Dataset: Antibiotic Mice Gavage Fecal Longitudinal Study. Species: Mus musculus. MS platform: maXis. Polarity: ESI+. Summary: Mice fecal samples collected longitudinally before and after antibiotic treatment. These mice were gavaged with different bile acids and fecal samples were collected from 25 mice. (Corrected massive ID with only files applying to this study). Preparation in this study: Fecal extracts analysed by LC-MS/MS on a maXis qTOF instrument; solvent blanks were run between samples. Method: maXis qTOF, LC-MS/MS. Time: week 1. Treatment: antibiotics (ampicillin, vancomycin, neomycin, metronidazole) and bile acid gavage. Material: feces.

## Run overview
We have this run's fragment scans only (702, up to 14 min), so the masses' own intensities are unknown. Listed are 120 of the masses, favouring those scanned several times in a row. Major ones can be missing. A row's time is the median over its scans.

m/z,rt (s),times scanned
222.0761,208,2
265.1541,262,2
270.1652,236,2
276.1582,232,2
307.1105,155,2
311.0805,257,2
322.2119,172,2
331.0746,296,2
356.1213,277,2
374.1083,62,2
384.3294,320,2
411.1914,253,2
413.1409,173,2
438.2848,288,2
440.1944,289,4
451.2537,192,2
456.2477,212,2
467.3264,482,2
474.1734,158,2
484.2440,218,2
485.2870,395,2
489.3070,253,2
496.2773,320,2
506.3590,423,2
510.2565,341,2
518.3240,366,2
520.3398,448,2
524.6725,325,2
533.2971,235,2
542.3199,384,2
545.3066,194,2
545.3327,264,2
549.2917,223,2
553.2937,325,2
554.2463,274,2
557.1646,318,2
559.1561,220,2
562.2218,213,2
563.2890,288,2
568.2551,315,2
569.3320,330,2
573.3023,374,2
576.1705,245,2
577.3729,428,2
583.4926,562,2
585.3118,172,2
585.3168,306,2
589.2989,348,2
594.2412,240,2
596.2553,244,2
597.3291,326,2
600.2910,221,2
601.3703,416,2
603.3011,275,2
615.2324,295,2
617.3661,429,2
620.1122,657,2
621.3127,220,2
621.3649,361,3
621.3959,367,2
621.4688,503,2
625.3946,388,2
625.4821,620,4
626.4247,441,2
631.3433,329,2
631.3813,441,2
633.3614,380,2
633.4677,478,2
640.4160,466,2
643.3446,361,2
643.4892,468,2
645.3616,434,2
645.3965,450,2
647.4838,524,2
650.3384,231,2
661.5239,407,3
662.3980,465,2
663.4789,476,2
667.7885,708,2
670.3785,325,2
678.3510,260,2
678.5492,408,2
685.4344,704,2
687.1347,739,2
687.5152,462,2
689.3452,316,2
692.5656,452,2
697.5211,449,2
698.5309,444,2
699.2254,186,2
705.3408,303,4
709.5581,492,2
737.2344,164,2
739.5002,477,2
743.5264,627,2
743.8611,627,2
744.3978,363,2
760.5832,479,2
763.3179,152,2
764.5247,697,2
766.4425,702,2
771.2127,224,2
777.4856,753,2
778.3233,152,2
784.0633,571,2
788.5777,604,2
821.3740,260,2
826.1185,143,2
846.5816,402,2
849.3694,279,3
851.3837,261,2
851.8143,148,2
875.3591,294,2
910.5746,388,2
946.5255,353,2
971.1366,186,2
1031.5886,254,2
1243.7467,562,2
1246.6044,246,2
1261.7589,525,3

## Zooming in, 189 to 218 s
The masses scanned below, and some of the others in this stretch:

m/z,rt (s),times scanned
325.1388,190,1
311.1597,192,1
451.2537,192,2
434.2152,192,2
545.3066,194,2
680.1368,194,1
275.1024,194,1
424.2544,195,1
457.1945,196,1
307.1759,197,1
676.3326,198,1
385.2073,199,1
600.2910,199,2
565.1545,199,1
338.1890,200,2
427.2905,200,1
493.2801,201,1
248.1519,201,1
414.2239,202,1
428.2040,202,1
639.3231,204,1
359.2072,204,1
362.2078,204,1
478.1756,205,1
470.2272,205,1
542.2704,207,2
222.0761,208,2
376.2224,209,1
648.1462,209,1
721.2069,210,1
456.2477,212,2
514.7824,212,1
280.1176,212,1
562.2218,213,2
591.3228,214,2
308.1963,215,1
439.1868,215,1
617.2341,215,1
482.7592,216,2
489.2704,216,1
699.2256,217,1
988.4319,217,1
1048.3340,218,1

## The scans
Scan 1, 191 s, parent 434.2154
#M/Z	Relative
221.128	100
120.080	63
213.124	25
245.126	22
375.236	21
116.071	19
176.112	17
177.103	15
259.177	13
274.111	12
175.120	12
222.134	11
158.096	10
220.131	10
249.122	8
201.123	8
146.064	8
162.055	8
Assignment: Fragments with one fitting formula: 158.096 C11H12N+, 120.080 C8H10N+, 116.071 C5H10NO2+. Commonly read as 120.080 (phenylalanine immonium), though other structures fit.

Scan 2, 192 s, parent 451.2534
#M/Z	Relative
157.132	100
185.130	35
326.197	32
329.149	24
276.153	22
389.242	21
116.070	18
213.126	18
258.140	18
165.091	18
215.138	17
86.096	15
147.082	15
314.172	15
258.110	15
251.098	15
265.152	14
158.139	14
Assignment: Fragments with one fitting formula: 165.091 C10H13O2+, 158.139 C6H16N5+, 116.070 C5H10NO2+, 86.096 C5H12N+. Commonly read as 86.096 (leucine or isoleucine immonium), though other structures fit.

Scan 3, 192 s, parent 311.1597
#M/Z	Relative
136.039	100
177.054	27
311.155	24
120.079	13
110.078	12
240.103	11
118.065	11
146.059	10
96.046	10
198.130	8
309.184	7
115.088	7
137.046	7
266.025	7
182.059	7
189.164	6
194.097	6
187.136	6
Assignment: Assigned ions: 189.164 C14H21+, 182.059 C12H8NO+, 177.054 C10H9O3+, 146.059 C9H8NO+, 136.039 C7H6NO2+, 118.065 C8H8N+. Ion formula probably C15H23N2O5+. Confidence 0.53.

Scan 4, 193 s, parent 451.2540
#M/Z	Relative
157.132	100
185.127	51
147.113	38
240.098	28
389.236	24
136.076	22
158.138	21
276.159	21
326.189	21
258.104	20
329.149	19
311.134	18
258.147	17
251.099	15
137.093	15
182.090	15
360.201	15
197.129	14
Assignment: Fragments with one fitting formula: 136.076 C8H10NO+. Commonly read as 136.076 (tyrosine immonium), though other structures fit.

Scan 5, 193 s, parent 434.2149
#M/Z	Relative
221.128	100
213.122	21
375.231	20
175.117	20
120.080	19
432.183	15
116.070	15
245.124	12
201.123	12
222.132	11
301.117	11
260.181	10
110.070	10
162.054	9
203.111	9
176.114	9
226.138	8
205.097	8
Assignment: Fragments with one fitting formula: 120.080 C8H10N+, 116.070 C5H10NO2+. Commonly read as 120.080 (phenylalanine immonium), though other structures fit.

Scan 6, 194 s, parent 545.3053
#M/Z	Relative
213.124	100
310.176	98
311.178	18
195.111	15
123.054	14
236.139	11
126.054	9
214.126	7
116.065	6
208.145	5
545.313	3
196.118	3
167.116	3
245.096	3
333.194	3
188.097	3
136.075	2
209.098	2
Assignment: Peaks explained: 310.176 C15H24N3O4+, 213.124 C10H17N2O3+. Likely formula C27H40N6O6 ([M+H]+, ion C27H41N6O6+). Confidence 0.77.

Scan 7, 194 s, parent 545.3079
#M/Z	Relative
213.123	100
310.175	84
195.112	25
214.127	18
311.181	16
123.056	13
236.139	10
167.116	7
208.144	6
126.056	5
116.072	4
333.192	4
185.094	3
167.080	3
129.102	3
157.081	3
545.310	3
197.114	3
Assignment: Peaks explained: 310.175 C15H24N3O4+, 236.139 C12H18N3O2+, 213.123 C10H17N2O3+, 195.112 C10H15N2O2+. Likely formula C27H40N6O6 ([M+H]+, ion C27H41N6O6+). Confidence 0.77.

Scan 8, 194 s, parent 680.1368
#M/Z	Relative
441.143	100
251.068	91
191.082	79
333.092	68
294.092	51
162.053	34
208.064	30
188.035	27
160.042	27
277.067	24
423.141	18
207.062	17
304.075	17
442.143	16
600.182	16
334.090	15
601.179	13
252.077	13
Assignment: Neutral losses: SO3 to 600.182.

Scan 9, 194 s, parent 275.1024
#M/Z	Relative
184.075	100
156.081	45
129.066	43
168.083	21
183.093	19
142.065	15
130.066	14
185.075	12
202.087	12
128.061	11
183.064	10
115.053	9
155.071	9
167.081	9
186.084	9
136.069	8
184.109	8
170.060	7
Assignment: Tentative formulas, best first: C14H15N2O4+, score 0.70. If right, neutral C14H14N2O4, [M+H]+. If C14H15N2O4+: peaks explained: 184.075 C12H10NO+, 156.081 C11H10N+, 142.065 C10H8N+, 129.066 C5H9N2O2+.

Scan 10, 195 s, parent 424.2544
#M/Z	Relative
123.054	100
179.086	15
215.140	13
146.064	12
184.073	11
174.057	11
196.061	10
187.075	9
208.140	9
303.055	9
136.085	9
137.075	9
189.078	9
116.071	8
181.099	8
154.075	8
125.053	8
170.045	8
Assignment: Fragments with one fitting formula: 116.071 C5H10NO2+.

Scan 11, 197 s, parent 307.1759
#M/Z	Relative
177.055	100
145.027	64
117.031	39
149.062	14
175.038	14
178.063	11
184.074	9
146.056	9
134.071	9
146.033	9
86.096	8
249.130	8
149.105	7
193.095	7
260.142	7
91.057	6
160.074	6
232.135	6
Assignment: Peaks explained: 177.055 C10H9O3+, 175.038 C10H7O3+, 146.056 C4H8N3O3+. Likely formula C15H22N4O3 ([M+H]+, ion C15H23N4O3+). Confidence 0.80.
Candidates for C15H22N4O3 [M+H]+, with the chance of each:
Feruloyl agmatine, COc1cc(C=CC(=O)NCCCCNC(=N)N)ccc1O: 0.14
none of these: 0.86

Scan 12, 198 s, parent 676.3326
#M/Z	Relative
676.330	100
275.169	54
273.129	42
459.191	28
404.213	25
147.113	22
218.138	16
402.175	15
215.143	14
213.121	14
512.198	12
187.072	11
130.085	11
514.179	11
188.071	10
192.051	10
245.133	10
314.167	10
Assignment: Unassigned.

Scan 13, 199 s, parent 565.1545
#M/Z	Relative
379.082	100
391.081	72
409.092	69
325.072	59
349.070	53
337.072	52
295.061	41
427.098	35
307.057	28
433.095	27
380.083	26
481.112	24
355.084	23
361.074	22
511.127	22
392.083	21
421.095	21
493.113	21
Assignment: Composition C26H29O14+; not identified further. This scan alone may not settle the call.

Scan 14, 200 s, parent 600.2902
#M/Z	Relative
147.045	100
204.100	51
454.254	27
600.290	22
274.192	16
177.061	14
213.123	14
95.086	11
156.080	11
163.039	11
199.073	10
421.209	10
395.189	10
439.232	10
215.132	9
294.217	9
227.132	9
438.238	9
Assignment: Fragments: 454.254 C22H36N3O7+, 213.123 C10H17N2O3+. Composition C31H42N3O9+; not identified further.

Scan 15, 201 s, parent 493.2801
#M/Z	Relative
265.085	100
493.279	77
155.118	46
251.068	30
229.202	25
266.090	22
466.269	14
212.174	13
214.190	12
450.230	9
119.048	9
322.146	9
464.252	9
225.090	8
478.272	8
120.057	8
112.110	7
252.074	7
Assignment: Likely formula C28H36N4O4 ([M+H]+, ion C28H37N4O4+). Confidence 0.91.
Candidates for C28H36N4O4 [M+H]+, with the chance of each:
O=C1C2c3cc(ccc3OC2c2ccc(O)cc2)C2CC(O)=NCCCN1CCCCNCCCN2: 0.27
O=C1CC2NCCCNCCCCN(CCCN1)C(=O)C=Cc1ccc(O)c(c1)Oc1ccc2cc1: 0.15
O=C1CC2NCCCNCCCCN(CCCN1)C(=O)C1c3c(cccc32)OC1c1ccc(O)cc1: 0.14
none of these: 0.44

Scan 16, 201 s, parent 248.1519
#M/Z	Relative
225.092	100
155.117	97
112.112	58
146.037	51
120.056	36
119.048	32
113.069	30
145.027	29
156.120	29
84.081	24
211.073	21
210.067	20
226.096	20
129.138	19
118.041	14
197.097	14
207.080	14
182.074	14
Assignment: Fragments with one fitting formula: 129.138 C7H17N2+, 112.112 C7H14N+, 84.081 C5H10N+. Commonly read as 84.081 (lysine or pipecolate immonium), though other structures fit.

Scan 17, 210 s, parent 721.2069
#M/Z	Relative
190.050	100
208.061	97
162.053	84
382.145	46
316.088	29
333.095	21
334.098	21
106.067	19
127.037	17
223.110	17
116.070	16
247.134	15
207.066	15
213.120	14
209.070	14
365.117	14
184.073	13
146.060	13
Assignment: Fragments with one fitting formula: 116.070 C5H10NO2+.

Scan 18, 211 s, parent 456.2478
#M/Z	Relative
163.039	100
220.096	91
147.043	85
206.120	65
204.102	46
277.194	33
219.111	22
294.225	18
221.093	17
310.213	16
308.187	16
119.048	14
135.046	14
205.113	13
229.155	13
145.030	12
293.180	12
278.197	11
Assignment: Assigned ions: 277.194 C21H25+, 220.096 C12H14NO3+, 204.102 C12H14NO2+, 163.039 C9H7O3+, 147.043 C9H7O2+, 119.048 C8H7O+. Likely formula C25H33N3O5 ([M+H]+, ion C25H34N3O5+). Confidence 0.75.

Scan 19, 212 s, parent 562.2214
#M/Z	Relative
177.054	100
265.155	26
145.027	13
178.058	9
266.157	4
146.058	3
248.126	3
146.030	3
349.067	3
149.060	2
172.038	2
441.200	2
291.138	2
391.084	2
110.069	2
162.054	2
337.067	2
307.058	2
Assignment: Fragments: 265.155 C14H21N2O3+, 177.054 C10H9O3+. Ion formula probably C27H36N3O8S+. Confidence 0.84. Class: Cinnamic acids and derivatives.

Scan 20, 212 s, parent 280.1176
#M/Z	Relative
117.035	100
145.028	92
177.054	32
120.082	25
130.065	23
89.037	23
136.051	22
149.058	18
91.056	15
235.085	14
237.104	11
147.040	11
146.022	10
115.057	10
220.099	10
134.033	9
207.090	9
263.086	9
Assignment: Fragment formulas: 177.054 C10H9O3+, 145.028 C9H5O2+. Likely formula C14H17NO5 ([M+H]+, ion C14H18NO5+).

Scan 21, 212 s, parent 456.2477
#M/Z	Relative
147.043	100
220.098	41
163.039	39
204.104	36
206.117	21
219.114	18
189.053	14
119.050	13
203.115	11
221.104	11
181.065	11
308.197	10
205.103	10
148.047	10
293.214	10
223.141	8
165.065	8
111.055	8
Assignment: Assigned product ions: 206.117 C12H16NO2+, 181.065 C13H9O+, 163.039 C9H7O3+, 147.043 C9H7O2+. Likely formula C25H33N3O5 ([M+H]+, ion C25H34N3O5+). Confidence 0.78.
Candidates for C25H33N3O5 [M+H]+, with the chance of each:
O=C(C=Cc1ccc(O)cc1)NCCCNCCCCNC(=O)CCc1ccc(O)c(O)c1 (in silico): 0.11
NCCCNCCCCN(C(=O)C=Cc1ccc(O)cc1)C(=O)CCc1ccc(O)c(O)c1: 0.04
none of these: 0.85

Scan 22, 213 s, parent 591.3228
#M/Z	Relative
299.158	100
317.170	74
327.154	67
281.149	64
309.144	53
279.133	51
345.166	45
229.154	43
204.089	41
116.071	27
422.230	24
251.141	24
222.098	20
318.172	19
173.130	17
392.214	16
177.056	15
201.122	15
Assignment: Assigned product ions: 327.154 C15H23N2O6+, 317.170 C14H25N2O6+, 299.158 C14H23N2O5+. Likely formula C26H46N4O11 ([M+H]+, ion C26H47N4O11+). Confidence 0.74.

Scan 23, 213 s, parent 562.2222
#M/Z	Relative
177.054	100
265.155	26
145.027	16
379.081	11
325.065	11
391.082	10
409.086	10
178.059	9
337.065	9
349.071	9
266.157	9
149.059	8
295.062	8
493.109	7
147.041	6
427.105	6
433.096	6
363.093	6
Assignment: Fragments: 337.065 C14H13N2O8+, 325.065 C13H13N2O8+, 265.155 C14H21N2O3+, 177.054 C10H9O3+, 149.059 C9H9O2+, 145.027 C9H5O2+. Likely formula C27H35N3O8S ([M+H]+, ion C27H36N3O8S+). Confidence 0.79.
Candidates for C27H35N3O8S [M+H]+, with the chance of each:
COc1cc(C=CC(=O)NCCCCNC(=O)CC(SCC(N)C(=O)O)c2ccc(O)c(OC)c2)ccc1O (in silico): 0.17
none of these: 0.83

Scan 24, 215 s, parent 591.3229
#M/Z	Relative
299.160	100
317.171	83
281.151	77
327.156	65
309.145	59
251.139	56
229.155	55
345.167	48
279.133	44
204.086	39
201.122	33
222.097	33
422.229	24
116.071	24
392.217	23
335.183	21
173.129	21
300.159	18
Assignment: Fragments: 327.156 C15H23N2O6+, 317.171 C14H25N2O6+, 309.145 C15H21N2O5+, 299.160 C14H23N2O5+. Likely formula C26H46N4O11 ([M+H]+, ion C26H47N4O11+). Confidence 0.75.

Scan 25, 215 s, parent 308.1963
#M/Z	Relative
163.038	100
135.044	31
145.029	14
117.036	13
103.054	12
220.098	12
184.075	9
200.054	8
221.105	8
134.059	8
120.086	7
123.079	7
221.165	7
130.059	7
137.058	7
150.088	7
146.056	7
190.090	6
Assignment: Fragments: 163.038 C9H7O3+, 145.029 C9H5O2+, 135.044 C8H7O2+. Likely formula C16H25N3O3 ([M+H]+, ion C16H26N3O3+). Confidence 0.82.
Candidates for C16H25N3O3 [M+H]+, with the chance of each:
N-caffeoylspermidine, NCCCCNCCCNC(=O)C=Cc1ccc(O)c(O)c1: 0.39
NCCCNCCCCNC(=O)C=Cc1ccc(O)c(O)c1 (in silico): 0.05
none of these: 0.56

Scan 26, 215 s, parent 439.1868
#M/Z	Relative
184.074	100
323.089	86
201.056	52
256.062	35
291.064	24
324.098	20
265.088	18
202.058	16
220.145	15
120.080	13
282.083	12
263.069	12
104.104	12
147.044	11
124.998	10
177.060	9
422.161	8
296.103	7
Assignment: Fragments with one fitting formula: 120.080 C8H10N+.

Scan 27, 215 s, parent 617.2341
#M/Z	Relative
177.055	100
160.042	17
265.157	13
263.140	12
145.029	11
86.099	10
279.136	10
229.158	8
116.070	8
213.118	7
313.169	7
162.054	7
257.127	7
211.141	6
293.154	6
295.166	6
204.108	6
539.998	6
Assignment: Assigned ions: 313.169 C22H21N2+, 279.136 C19H19O2+, 265.157 C19H21O+, 229.158 C16H21O+, 177.055 C10H9O3+, 116.070 C5H10NO2+. Ion formula probably C30H37N2O12+. Confidence 0.53.

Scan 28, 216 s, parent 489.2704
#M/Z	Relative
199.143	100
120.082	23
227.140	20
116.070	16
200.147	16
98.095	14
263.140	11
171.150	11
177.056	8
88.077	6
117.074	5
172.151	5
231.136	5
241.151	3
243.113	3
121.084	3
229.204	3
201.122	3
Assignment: Assigned ions: 199.143 C10H19N2O2+, 116.070 C5H10NO2+. Ion formula probably C25H37N4O6+. Confidence 0.54.

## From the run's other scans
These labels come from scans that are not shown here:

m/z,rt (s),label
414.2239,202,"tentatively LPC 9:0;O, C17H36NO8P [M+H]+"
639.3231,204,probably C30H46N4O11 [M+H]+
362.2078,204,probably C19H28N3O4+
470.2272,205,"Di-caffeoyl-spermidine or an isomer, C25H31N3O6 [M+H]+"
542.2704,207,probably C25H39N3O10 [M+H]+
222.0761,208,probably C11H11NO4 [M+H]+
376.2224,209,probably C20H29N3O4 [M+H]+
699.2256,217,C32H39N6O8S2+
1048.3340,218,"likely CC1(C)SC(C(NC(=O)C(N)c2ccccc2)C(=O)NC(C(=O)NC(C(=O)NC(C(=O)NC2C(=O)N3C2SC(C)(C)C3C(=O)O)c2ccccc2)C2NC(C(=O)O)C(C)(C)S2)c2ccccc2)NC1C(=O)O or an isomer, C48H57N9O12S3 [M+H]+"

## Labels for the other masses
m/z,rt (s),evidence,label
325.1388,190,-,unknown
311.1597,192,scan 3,tentatively C15H23N2O5+
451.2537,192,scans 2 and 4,unknown
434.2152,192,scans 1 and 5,unknown
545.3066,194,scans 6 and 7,probably C27H40N6O6 [M+H]+
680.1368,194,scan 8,unknown
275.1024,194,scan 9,unknown
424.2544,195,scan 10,unknown
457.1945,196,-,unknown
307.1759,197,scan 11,probably C15H22N4O3 [M+H]+
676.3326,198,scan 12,unknown
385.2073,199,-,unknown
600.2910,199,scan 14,probably C31H42N3O9+
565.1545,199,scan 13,probably C26H29O14+
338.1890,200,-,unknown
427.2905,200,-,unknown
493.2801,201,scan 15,probably C28H36N4O4 [M+H]+
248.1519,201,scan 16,unknown
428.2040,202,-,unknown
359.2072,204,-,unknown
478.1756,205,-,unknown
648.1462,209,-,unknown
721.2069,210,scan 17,unknown
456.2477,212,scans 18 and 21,probably C25H33N3O5 [M+H]+
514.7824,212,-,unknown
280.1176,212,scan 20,probably C14H17NO5 [M+H]+
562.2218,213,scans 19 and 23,probably C27H35N3O8S [M+H]+
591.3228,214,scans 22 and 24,probably C26H46N4O11 [M+H]+
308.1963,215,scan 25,probably C16H25N3O3 [M+H]+
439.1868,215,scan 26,unknown
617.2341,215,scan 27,tentatively C30H37N2O12+
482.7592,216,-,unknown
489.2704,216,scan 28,tentatively C25H37N4O6+
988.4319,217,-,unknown